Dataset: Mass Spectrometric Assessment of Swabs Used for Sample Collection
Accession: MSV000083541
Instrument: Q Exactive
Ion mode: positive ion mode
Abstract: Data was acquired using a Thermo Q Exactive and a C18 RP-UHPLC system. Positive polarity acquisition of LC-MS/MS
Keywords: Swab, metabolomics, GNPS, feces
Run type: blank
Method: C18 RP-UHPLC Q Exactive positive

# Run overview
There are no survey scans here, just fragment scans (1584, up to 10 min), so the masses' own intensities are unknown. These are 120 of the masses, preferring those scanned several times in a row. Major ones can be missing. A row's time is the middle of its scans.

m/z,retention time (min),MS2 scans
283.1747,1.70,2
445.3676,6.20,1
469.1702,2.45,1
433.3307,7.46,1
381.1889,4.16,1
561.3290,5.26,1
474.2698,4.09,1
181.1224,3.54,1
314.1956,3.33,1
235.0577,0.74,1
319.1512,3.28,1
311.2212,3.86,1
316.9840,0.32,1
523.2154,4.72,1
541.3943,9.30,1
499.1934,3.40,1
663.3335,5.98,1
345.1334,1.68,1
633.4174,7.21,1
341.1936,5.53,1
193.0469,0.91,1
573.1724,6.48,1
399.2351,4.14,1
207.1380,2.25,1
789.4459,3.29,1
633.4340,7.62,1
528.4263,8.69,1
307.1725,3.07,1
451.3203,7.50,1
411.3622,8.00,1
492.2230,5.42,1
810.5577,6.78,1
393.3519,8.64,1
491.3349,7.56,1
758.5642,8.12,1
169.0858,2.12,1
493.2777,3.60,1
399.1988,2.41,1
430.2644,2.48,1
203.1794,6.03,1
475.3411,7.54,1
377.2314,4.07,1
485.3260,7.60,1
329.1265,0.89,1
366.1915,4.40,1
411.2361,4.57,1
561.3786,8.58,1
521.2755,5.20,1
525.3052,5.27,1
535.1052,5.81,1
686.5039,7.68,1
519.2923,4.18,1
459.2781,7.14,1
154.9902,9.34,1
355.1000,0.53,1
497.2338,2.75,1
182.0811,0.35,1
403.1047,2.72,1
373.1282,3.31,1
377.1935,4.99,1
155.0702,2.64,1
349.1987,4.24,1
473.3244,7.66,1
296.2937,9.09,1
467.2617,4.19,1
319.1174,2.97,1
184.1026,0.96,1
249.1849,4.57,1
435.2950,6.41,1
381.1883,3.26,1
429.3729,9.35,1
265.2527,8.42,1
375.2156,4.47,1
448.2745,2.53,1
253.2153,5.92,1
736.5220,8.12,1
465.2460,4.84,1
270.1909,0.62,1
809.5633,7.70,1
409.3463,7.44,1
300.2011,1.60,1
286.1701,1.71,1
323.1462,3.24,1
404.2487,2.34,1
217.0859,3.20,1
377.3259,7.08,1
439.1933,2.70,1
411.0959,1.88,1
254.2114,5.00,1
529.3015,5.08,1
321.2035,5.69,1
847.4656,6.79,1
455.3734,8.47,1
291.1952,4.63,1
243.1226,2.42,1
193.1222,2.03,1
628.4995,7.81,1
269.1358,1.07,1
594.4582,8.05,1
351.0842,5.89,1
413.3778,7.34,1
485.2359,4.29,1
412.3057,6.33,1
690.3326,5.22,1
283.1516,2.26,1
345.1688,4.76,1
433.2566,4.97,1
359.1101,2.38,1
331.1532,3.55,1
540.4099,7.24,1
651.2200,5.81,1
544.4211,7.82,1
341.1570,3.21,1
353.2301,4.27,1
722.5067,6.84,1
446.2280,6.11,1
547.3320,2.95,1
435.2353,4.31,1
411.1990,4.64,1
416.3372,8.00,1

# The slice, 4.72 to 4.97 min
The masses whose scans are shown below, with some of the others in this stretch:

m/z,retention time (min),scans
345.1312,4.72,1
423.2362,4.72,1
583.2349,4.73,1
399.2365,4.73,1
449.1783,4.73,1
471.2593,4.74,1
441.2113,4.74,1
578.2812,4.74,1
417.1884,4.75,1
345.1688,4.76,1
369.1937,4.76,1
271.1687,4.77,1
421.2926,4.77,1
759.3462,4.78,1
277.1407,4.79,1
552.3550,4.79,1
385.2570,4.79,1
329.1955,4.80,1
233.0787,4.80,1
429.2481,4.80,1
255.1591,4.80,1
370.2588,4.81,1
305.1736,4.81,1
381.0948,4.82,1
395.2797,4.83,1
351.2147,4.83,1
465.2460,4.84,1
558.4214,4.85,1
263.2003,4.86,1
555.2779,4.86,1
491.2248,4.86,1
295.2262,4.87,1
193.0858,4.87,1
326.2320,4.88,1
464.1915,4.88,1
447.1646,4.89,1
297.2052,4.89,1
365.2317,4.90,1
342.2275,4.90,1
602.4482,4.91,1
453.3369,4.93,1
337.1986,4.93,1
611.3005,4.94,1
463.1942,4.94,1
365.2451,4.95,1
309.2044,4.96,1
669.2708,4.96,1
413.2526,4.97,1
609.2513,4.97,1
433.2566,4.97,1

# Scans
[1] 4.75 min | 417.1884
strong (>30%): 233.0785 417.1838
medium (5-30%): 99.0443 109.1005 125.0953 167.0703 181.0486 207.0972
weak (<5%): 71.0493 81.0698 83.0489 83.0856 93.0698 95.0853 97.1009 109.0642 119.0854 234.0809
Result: Small ions: 109.1005 C8H13+, 99.0443 C5H7O2+.

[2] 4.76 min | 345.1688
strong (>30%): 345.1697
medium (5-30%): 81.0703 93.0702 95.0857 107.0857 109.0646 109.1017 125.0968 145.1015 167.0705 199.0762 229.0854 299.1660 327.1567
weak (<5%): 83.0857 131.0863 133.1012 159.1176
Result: Composition C20H25O5+; not identified further.
Assigned peaks:
- m/z 81.0703 C6H9+
- m/z 83.0857 C6H11+
- m/z 93.0702 C7H9+
- m/z 95.0857 C7H11+
- m/z 107.0857 C8H11+
- m/z 109.0646 C7H9O+
- m/z 109.1017 C8H13+
- m/z 125.0968 C8H13O+
- m/z 131.0863 C10H11+
- m/z 133.1012 C10H13+
- m/z 145.1015 C11H13+
- m/z 159.1176 C12H15+ (C8H10O5 lost)
- m/z 167.0705 C9H11O3+ (C11H14O2 lost)
- m/z 199.0762 C13H11O2+ (C7H14O3 lost)
- m/z 229.0854 C14H13O3+ (C6H12O2 lost)
- m/z 345.1697 C20H25O5+ (precursor)

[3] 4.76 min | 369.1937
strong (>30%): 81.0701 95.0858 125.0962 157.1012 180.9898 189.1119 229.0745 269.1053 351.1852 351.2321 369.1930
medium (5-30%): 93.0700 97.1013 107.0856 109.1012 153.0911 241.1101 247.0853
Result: Small ions: 157.1012 C12H13+, 125.0962 C8H13O+, 109.1012 C8H13+, 107.0856 C8H11+, 97.1013 C7H13+, 95.0858 C7H11+, 93.0700 C7H9+, 81.0701 C6H9+.

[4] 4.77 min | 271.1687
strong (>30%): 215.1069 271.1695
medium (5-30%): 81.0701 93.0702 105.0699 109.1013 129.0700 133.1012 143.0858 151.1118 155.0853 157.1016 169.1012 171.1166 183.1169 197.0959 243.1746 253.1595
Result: Composition C18H23O2+; not identified further.
Assigned peaks:
- m/z 81.0701 C6H9+ (C12H14O2 lost)
- m/z 93.0702 C7H9+ (C11H14O2 lost)
- m/z 105.0699 C8H9+ (C10H14O2 lost)
- m/z 109.1013 C8H13+ (C10H10O2 lost)
- m/z 129.0700 C10H9+ (C8H14O2 lost)
- m/z 133.1012 C10H13+ (C8H10O2 lost)
- m/z 143.0858 C11H11+ (C7H12O2 lost)
- m/z 151.1118 C10H15O+ (C8H8O lost)
- m/z 155.0853 C12H11+ (C6H12O2 lost)
- m/z 157.1016 C12H13+ (C6H10O2 lost)
- m/z 169.1012 C13H13+ (C5H10O2 lost)
- m/z 171.1166 C13H15+ (C5H8O2 lost)
- m/z 183.1169 C14H15+ (C4H8O2 lost)
- m/z 197.0959 C14H13O+ (C4H10O lost)
- m/z 215.1069 C14H15O2+ (C4H8 lost)
- m/z 243.1746 C17H23O+ (CO lost)
- m/z 253.1595 C18H21O+ (H2O lost)
- m/z 271.1695 C18H23O2+ (precursor)

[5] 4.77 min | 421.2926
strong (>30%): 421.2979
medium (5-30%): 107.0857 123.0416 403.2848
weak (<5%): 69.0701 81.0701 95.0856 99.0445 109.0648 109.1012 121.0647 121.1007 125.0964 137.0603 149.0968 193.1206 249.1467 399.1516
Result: Small ions: 149.0968 C10H13O+, 137.0603 C8H9O2+, 125.0964 C8H13O+, 121.1007 C9H13+, 121.0647 C8H9O+, 109.1012 C8H13+, 109.0648 C7H9O+, 107.0857 C8H11+, 99.0445 C5H7O2+, 95.0856 C7H11+, 81.0701 C6H9+, 69.0701 C5H9+.

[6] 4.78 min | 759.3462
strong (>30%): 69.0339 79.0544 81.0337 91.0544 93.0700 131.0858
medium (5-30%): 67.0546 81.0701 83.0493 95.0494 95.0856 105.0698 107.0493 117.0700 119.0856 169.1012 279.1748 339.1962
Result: Small ions: 169.1012 C13H13+, 131.0858 C10H11+, 119.0856 C9H11+, 117.0700 C9H9+, 107.0493 C7H7O+, 105.0698 C8H9+, 95.0856 C7H11+, 95.0494 C6H7O+, 93.0700 C7H9+, 91.0544 C7H7+, 83.0493 C5H7O+, 81.0701 C6H9+, 81.0337 C5H5O+, 79.0544 C6H7+, 69.0339 C4H5O+, 67.0546 C5H7+. Often a marker: 91.0544 (benzyl or tropylium); isomers are possible. Tentative formulas, best first: C36H55O17+ 0.17.

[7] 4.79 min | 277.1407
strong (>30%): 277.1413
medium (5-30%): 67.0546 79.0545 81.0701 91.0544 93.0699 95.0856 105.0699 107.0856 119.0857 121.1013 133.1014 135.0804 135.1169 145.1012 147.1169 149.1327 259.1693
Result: Likely formula C14H22O4 ([M+Na]+, ion C14H22NaO4+).
Assigned peaks:
- m/z 67.0546 C5H7+
- m/z 79.0545 C6H7+ (C8H15NaO4 lost)
- m/z 81.0701 C6H9+ (C8H13NaO4 lost)
- m/z 91.0544 C7H7+ (C7H15NaO4 lost)
- m/z 93.0699 C7H9+ (C7H13NaO4 lost)
- m/z 95.0856 C7H11+ (C7H11NaO4 lost)
- m/z 105.0699 C8H9+ (C6H13NaO4 lost)
- m/z 107.0856 C8H11+ (C6H11NaO4 lost)
- m/z 119.0857 C9H11+ (C5H11NaO4 lost)
- m/z 121.1013 C9H13+ (C5H9NaO4 lost)
- m/z 133.1014 C10H13+ (C4H9NaO4 lost)
- m/z 135.0804 C9H11O+ (C5H11NaO3 lost)
- m/z 135.1169 C10H15+ (C4H7NaO4 lost)
- m/z 145.1012 C11H13+
- m/z 147.1169 C11H15+ (C3H7NaO4 lost)
- m/z 149.1327 C11H17+ (C3H5NaO4 lost)
- m/z 277.1413 C14H22NaO4+ (precursor)

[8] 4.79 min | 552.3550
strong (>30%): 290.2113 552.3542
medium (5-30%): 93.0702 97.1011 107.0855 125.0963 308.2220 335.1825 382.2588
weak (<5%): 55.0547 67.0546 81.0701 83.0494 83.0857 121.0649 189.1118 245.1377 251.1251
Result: Small ions: 125.0963 C8H13O+, 121.0649 C8H9O+, 107.0855 C8H11+, 97.1011 C7H13+, 93.0702 C7H9+, 83.0494 C5H7O+, 81.0701 C6H9+, 67.0546 C5H7+.

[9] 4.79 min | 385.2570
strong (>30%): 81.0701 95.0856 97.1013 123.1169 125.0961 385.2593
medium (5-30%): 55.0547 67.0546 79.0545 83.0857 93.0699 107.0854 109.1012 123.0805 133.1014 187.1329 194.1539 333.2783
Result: Ion formula probably C21H37O6+.
Assigned peaks:
- m/z 55.0547 C4H7+
- m/z 67.0546 C5H7+
- m/z 79.0545 C6H7+
- m/z 81.0701 C6H9+
- m/z 83.0857 C6H11+
- m/z 93.0699 C7H9+
- m/z 95.0856 C7H11+
- m/z 97.1013 C7H13+
- m/z 107.0854 C8H11+
- m/z 109.1012 C8H13+
- m/z 123.0805 C8H11O+
- m/z 123.1169 C9H15+
- m/z 125.0961 C8H13O+
- m/z 133.1014 C10H13+
- m/z 187.1329 C10H19O3+ (C11H18O3 lost)
- m/z 385.2593 C21H37O6+ (precursor)

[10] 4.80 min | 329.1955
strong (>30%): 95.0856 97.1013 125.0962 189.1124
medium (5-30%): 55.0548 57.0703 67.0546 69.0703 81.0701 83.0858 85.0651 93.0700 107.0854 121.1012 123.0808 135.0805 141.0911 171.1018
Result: Likely formula C17H28O6 ([M+H]+, ion C17H29O6+).
Assigned peaks:
- m/z 55.0548 C4H7+
- m/z 57.0703 C4H9+
- m/z 67.0546 C5H7+
- m/z 69.0703 C5H9+
- m/z 81.0701 C6H9+
- m/z 83.0858 C6H11+
- m/z 85.0651 C5H9O+
- m/z 93.0700 C7H9+
- m/z 95.0856 C7H11+
- m/z 97.1013 C7H13+
- m/z 107.0854 C8H11+
- m/z 121.1012 C9H13+
- m/z 123.0808 C8H11O+
- m/z 125.0962 C8H13O+
- m/z 135.0805 C9H11O+ (C8H18O5 lost)
- m/z 141.0911 C8H13O2+ (C9H16O4 lost)
- m/z 171.1018 C9H15O3+ (C8H14O3 lost)
- m/z 189.1124 C9H17O4+ (C8H12O2 lost)

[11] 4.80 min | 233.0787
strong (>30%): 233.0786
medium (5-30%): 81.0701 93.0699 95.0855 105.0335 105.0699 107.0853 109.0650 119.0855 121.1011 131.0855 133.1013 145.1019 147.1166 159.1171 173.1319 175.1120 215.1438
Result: Ion formula probably C11H14NaO4+.
Assigned peaks:
- m/z 81.0701 C6H9+ (C5H5NaO4 lost)
- m/z 93.0699 C7H9+ (C4H5NaO4 lost)
- m/z 95.0855 C7H11+ (C4H3NaO4 lost)
- m/z 105.0335 C7H5O+ (C4H9NaO3 lost)
- m/z 105.0699 C8H9+ (C3H5NaO4 lost)
- m/z 107.0853 C8H11+ (C3H3NaO4 lost)
- m/z 109.0650 C7H9O+ (C4H5NaO3 lost)
- m/z 119.0855 C9H11+ (C2H3NaO4 lost)
- m/z 121.1011 C9H13+ (C2HNaO4 lost)
- m/z 131.0855 C10H11+ (CH3NaO4 lost)
- m/z 233.0786 C11H14NaO4+ (precursor)

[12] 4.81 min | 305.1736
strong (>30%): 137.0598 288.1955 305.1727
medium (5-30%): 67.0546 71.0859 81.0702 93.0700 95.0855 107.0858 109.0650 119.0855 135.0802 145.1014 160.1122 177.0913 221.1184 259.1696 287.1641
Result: Losses from the precursor: H2O to 287.1641, CH2O2 to 259.1696. Small ions: 160.1122 C11H14N+, 145.1014 C11H13+, 119.0855 C9H11+, 109.0650 C7H9O+, 107.0858 C8H11+, 95.0855 C7H11+, 93.0700 C7H9+, 81.0702 C6H9+, 71.0859 C5H11+, 67.0546 C5H7+.

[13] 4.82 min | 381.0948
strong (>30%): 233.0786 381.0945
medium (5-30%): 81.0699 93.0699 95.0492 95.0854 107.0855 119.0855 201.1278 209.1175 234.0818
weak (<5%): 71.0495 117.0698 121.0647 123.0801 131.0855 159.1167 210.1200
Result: Small ions: 119.0855 C9H11+, 107.0855 C8H11+, 95.0854 C7H11+, 95.0492 C6H7O+, 93.0699 C7H9+, 81.0699 C6H9+. Tentative formulas, best first: C19H18NaO7+ 0.16.

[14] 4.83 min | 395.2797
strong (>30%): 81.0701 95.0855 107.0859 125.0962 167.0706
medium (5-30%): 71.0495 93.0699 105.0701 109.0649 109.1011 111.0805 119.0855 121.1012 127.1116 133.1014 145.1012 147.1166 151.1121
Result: Composition C23H39O5+; not identified further. This scan alone may not settle the call.
Assigned peaks:
- m/z 71.0495 C4H7O+
- m/z 81.0701 C6H9+
- m/z 93.0699 C7H9+
- m/z 95.0855 C7H11+
- m/z 105.0701 C8H9+
- m/z 107.0859 C8H11+
- m/z 109.0649 C7H9O+
- m/z 109.1011 C8H13+
- m/z 111.0805 C7H11O+
- m/z 119.0855 C9H11+
- m/z 121.1012 C9H13+
- m/z 125.0962 C8H13O+
- m/z 127.1116 C8H15O+
- m/z 133.1014 C10H13+
- m/z 145.1012 C11H13+
- m/z 147.1166 C11H15+
- m/z 151.1121 C10H15O+
- m/z 167.0706 C9H11O3+

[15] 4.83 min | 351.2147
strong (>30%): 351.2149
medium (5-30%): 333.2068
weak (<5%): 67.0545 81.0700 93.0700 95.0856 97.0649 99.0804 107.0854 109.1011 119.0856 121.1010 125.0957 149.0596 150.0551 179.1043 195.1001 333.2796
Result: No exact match. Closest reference: FA 18:3;O2 ([M+H-H2O]+ 293.2111), shifted by +58.0055 (+C2H2O2). Ion formula C20H31O5+. The scaffold is a hypothesis.
Assigned peaks:
- m/z 67.0545 C5H7+
- m/z 81.0700 C6H9+
- m/z 93.0700 C7H9+
- m/z 95.0856 C7H11+
- m/z 97.0649 C6H9O+
- m/z 107.0854 C8H11+
- m/z 109.1011 C8H13+
- m/z 119.0856 C9H11+
- m/z 121.1010 C9H13+
- m/z 125.0957 C8H13O+
- m/z 149.0596 C9H9O2+
- m/z 333.2068 C20H29O4+ (H2O lost)
- m/z 351.2149 C20H31O5+ (precursor)

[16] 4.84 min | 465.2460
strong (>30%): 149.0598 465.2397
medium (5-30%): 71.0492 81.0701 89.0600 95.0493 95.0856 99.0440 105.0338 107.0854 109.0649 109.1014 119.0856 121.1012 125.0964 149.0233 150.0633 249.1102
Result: Small ions: 125.0964 C8H13O+, 121.1012 C9H13+, 119.0856 C9H11+, 109.1014 C8H13+, 109.0649 C7H9O+, 107.0854 C8H11+, 99.0440 C5H7O2+, 95.0856 C7H11+, 95.0493 C6H7O+, 89.0600 C4H9O2+, 81.0701 C6H9+, 71.0492 C4H7O+. Often a marker: 89.0600 (polyethylene glycol unit); isomers are possible. Tentative formulas, best first: C23H38NaO8+ 0.09.

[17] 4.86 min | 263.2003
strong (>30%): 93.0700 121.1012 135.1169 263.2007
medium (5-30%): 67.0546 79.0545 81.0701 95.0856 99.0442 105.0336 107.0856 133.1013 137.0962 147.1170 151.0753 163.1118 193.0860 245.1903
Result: Tentatively the lipid FA 17:3;O (C17H28O3, [M+H-H2O]+).
Assigned peaks:
- m/z 67.0546 C5H7+ (C12H20O2 lost)
- m/z 79.0545 C6H7+ (C11H20O2 lost)
- m/z 81.0701 C6H9+ (C11H18O2 lost)
- m/z 93.0700 C7H9+ (C10H18O2 lost)
- m/z 95.0856 C7H11+ (C10H16O2 lost)
- m/z 99.0442 C5H7O2+ (C12H20 lost)
- m/z 105.0336 C7H5O+ (C10H22O lost)
- m/z 107.0856 C8H11+ (C9H16O2 lost)
- m/z 121.1012 C9H13+ (C8H14O2 lost)
- m/z 133.1013 C10H13+ (C7H14O2 lost)
- m/z 135.1169 C10H15+ (C7H12O2 lost)
- m/z 137.0962 C9H13O+ (C8H14O lost)
- m/z 147.1170 C11H15+ (C6H12O2 lost)
- m/z 151.0753 C9H11O2+ (C8H16 lost)
- m/z 163.1118 C11H15O+ (C6H12O lost)
- m/z 245.1903 C17H25O+ (H2O lost)
- m/z 263.2007 C17H27O2+ (precursor)

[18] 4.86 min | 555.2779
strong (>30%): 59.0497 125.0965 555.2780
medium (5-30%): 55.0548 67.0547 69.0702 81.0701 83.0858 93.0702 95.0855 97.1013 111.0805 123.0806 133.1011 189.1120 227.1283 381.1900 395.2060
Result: Small ions: 133.1011 C10H13+, 125.0965 C8H13O+, 123.0806 C8H11O+, 111.0805 C7H11O+, 97.1013 C7H13+, 95.0855 C7H11+, 93.0702 C7H9+, 83.0858 C6H11+, 81.0701 C6H9+, 69.0702 C5H9+, 67.0547 C5H7+, 59.0497 C3H7O+, 55.0548 C4H7+. Tentative formulas, best first: C26H44NaO11+ 0.24; C28H43O11+ 0.15.

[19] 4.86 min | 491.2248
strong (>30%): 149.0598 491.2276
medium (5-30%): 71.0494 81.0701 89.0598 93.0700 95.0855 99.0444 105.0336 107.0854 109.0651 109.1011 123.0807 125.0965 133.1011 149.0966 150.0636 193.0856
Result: Small ions: 149.0966 C10H13O+, 133.1011 C10H13+, 125.0965 C8H13O+, 123.0807 C8H11O+, 109.1011 C8H13+, 109.0651 C7H9O+, 107.0854 C8H11+, 99.0444 C5H7O2+, 95.0855 C7H11+, 93.0700 C7H9+, 89.0598 C4H9O2+, 81.0701 C6H9+, 71.0494 C4H7O+. Tentative formulas, best first: C19H40O12P+ 0.18; C24H36NaO9+ 0.13.

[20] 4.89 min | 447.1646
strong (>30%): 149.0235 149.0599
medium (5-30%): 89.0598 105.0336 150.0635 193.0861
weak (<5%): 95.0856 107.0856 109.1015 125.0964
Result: Ion formula probably C23H27O9+.
Assigned peaks:
- m/z 89.0598 C4H9O2+
- m/z 105.0336 C7H5O+
- m/z 149.0235 C8H5O3+
- m/z 149.0599 C9H9O2+
- m/z 193.0861 C11H13O3+

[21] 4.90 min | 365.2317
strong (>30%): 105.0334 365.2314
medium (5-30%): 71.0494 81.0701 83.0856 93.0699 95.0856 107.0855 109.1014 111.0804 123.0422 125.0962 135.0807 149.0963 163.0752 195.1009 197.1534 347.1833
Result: Composition C21H33O5+; not identified further.
Assigned peaks:
- m/z 71.0494 C4H7O+
- m/z 81.0701 C6H9+
- m/z 83.0856 C6H11+
- m/z 93.0699 C7H9+
- m/z 95.0856 C7H11+
- m/z 105.0334 C7H5O+
- m/z 107.0855 C8H11+
- m/z 109.1014 C8H13+
- m/z 111.0804 C7H11O+
- m/z 125.0962 C8H13O+
- m/z 135.0807 C9H11O+
- m/z 149.0963 C10H13O+
- m/z 163.0752 C10H11O2+
- m/z 195.1009 C11H15O3+ (C10H18O2 lost)
- m/z 197.1534 C12H21O2+ (C9H12O3 lost)
- m/z 365.2314 C21H33O5+ (precursor)

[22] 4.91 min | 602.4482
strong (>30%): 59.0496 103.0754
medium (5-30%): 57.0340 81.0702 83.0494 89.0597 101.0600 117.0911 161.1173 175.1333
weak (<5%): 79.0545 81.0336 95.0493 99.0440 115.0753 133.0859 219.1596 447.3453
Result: Likely formula C29H60O11 ([M+NH4]+, ion C29H64NO11+). Class: Organooxygen compounds.
Assigned peaks:
- m/z 57.0340 C3H5O+
- m/z 59.0496 C3H7O+
- m/z 81.0702 C6H9+
- m/z 83.0494 C5H7O+
- m/z 89.0597 C4H9O2+
- m/z 101.0600 C5H9O2+
- m/z 103.0754 C5H11O2+
- m/z 117.0911 C6H13O2+
- m/z 161.1173 C8H17O3+
- m/z 175.1333 C9H19O3+
Candidates for C29H60O11 [M+NH4]+, with the chance of each:
- CC(O)COC(C)COC(C)COC(C)COC(C)COC(C)COC(C)COC(C)COC(C)COCCO (in silico), p=0.09
- CCOCC(O)COC(C)COC(C)COC(C)COC(C)COC(C)COC(C)COC(C)COC(C)CO, p=0.04
- none of these, p=0.87

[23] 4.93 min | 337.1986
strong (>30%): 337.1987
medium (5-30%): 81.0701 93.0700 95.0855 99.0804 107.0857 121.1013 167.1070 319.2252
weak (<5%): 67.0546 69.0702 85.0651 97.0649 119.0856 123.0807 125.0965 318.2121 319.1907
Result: Ion formula probably C17H30NaO5+. This ion alone may not settle the call.
Assigned peaks:
- m/z 67.0546 C5H7+
- m/z 69.0702 C5H9+
- m/z 81.0701 C6H9+
- m/z 85.0651 C5H9O+
- m/z 93.0700 C7H9+
- m/z 95.0855 C7H11+
- m/z 97.0649 C6H9O+
- m/z 99.0804 C6H11O+
- m/z 107.0857 C8H11+
- m/z 119.0856 C9H11+
- m/z 121.1013 C9H13+
- m/z 123.0807 C8H11O+
- m/z 125.0965 C8H13O+
- m/z 167.1070 C10H15O2+ (C7H15NaO3 lost)
- m/z 337.1987 C17H30NaO5+ (precursor)

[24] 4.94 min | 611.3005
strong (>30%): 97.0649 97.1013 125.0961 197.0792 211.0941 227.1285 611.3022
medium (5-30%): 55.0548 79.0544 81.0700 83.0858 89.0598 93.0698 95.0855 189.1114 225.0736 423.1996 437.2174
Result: Small ions: 125.0961 C8H13O+, 97.1013 C7H13+, 97.0649 C6H9O+, 95.0855 C7H11+, 93.0698 C7H9+, 89.0598 C4H9O2+, 83.0858 C6H11+, 81.0700 C6H9+, 79.0544 C6H7+, 55.0548 C4H7+. Often a marker: 89.0598 (polyethylene glycol unit); isomers are possible. Tentative formulas, best first: C29H48NaO12+ 0.10.

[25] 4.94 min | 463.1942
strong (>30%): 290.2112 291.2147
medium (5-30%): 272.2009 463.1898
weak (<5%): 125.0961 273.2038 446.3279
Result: Ion formula probably C22H32NaO9+. This scan alone may not settle the call.

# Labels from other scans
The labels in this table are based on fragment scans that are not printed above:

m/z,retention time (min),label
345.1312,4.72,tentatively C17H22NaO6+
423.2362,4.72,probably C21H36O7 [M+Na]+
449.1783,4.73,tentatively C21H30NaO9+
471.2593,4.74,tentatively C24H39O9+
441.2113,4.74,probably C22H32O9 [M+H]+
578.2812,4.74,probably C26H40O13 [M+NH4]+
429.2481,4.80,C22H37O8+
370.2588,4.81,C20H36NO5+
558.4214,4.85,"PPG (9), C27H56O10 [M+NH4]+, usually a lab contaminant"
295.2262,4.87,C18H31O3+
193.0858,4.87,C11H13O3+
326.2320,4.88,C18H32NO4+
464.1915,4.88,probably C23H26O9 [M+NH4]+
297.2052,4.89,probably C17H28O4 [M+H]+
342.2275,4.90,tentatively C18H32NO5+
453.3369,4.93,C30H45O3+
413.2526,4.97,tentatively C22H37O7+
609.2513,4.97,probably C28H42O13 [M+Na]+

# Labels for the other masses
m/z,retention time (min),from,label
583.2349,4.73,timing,probably [M+Na]+ of the molecule that gives 578.2812 (C26H40O13)
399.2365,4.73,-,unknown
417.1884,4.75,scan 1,unknown
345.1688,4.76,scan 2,C20H25O5+
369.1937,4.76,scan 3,unknown
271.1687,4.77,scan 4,C18H23O2+
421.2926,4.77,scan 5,unknown
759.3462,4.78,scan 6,unknown
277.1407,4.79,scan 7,probably C14H22O4 [M+Na]+
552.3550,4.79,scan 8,unknown
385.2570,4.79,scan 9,tentatively C21H37O6+
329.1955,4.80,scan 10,probably C17H28O6 [M+H]+
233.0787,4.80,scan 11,tentatively C11H14NaO4+
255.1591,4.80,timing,probably [M+H]+ of the molecule that gives 277.1407 (C14H22O4)
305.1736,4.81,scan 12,unknown
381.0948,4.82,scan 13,unknown
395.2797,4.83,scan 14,probably C23H39O5+
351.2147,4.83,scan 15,C20H31O5+
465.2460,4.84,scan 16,unknown
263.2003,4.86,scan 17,"tentatively FA 17:3;O, C17H28O3 [M+H-H2O]+"
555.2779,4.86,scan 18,unknown
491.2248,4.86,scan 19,unknown
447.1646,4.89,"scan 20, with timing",probably [M+H]+ of the molecule that gives 464.1915 (C23H26O9)
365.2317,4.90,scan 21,C21H33O5+
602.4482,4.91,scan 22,probably C29H60O11 [M+NH4]+
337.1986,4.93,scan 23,tentatively C17H30NaO5+
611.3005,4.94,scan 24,unknown
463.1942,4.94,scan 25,tentatively C22H32NaO9+
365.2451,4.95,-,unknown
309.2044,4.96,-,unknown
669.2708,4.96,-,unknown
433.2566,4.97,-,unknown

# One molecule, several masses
- At 4.74 min, 2 masses probably come from one molecule, C26H40O13: 578.2812 [M+NH4]+ and 583.2349 [M+Na]+.
- At 4.79 min, 2 masses probably come from one molecule, C14H22O4: 277.1407 [M+Na]+ and 255.1591 [M+H]+.
- At 4.88 min, 2 masses probably come from one molecule, C23H26O9: 464.1915 [M+NH4]+ and 447.1646 [M+H]+.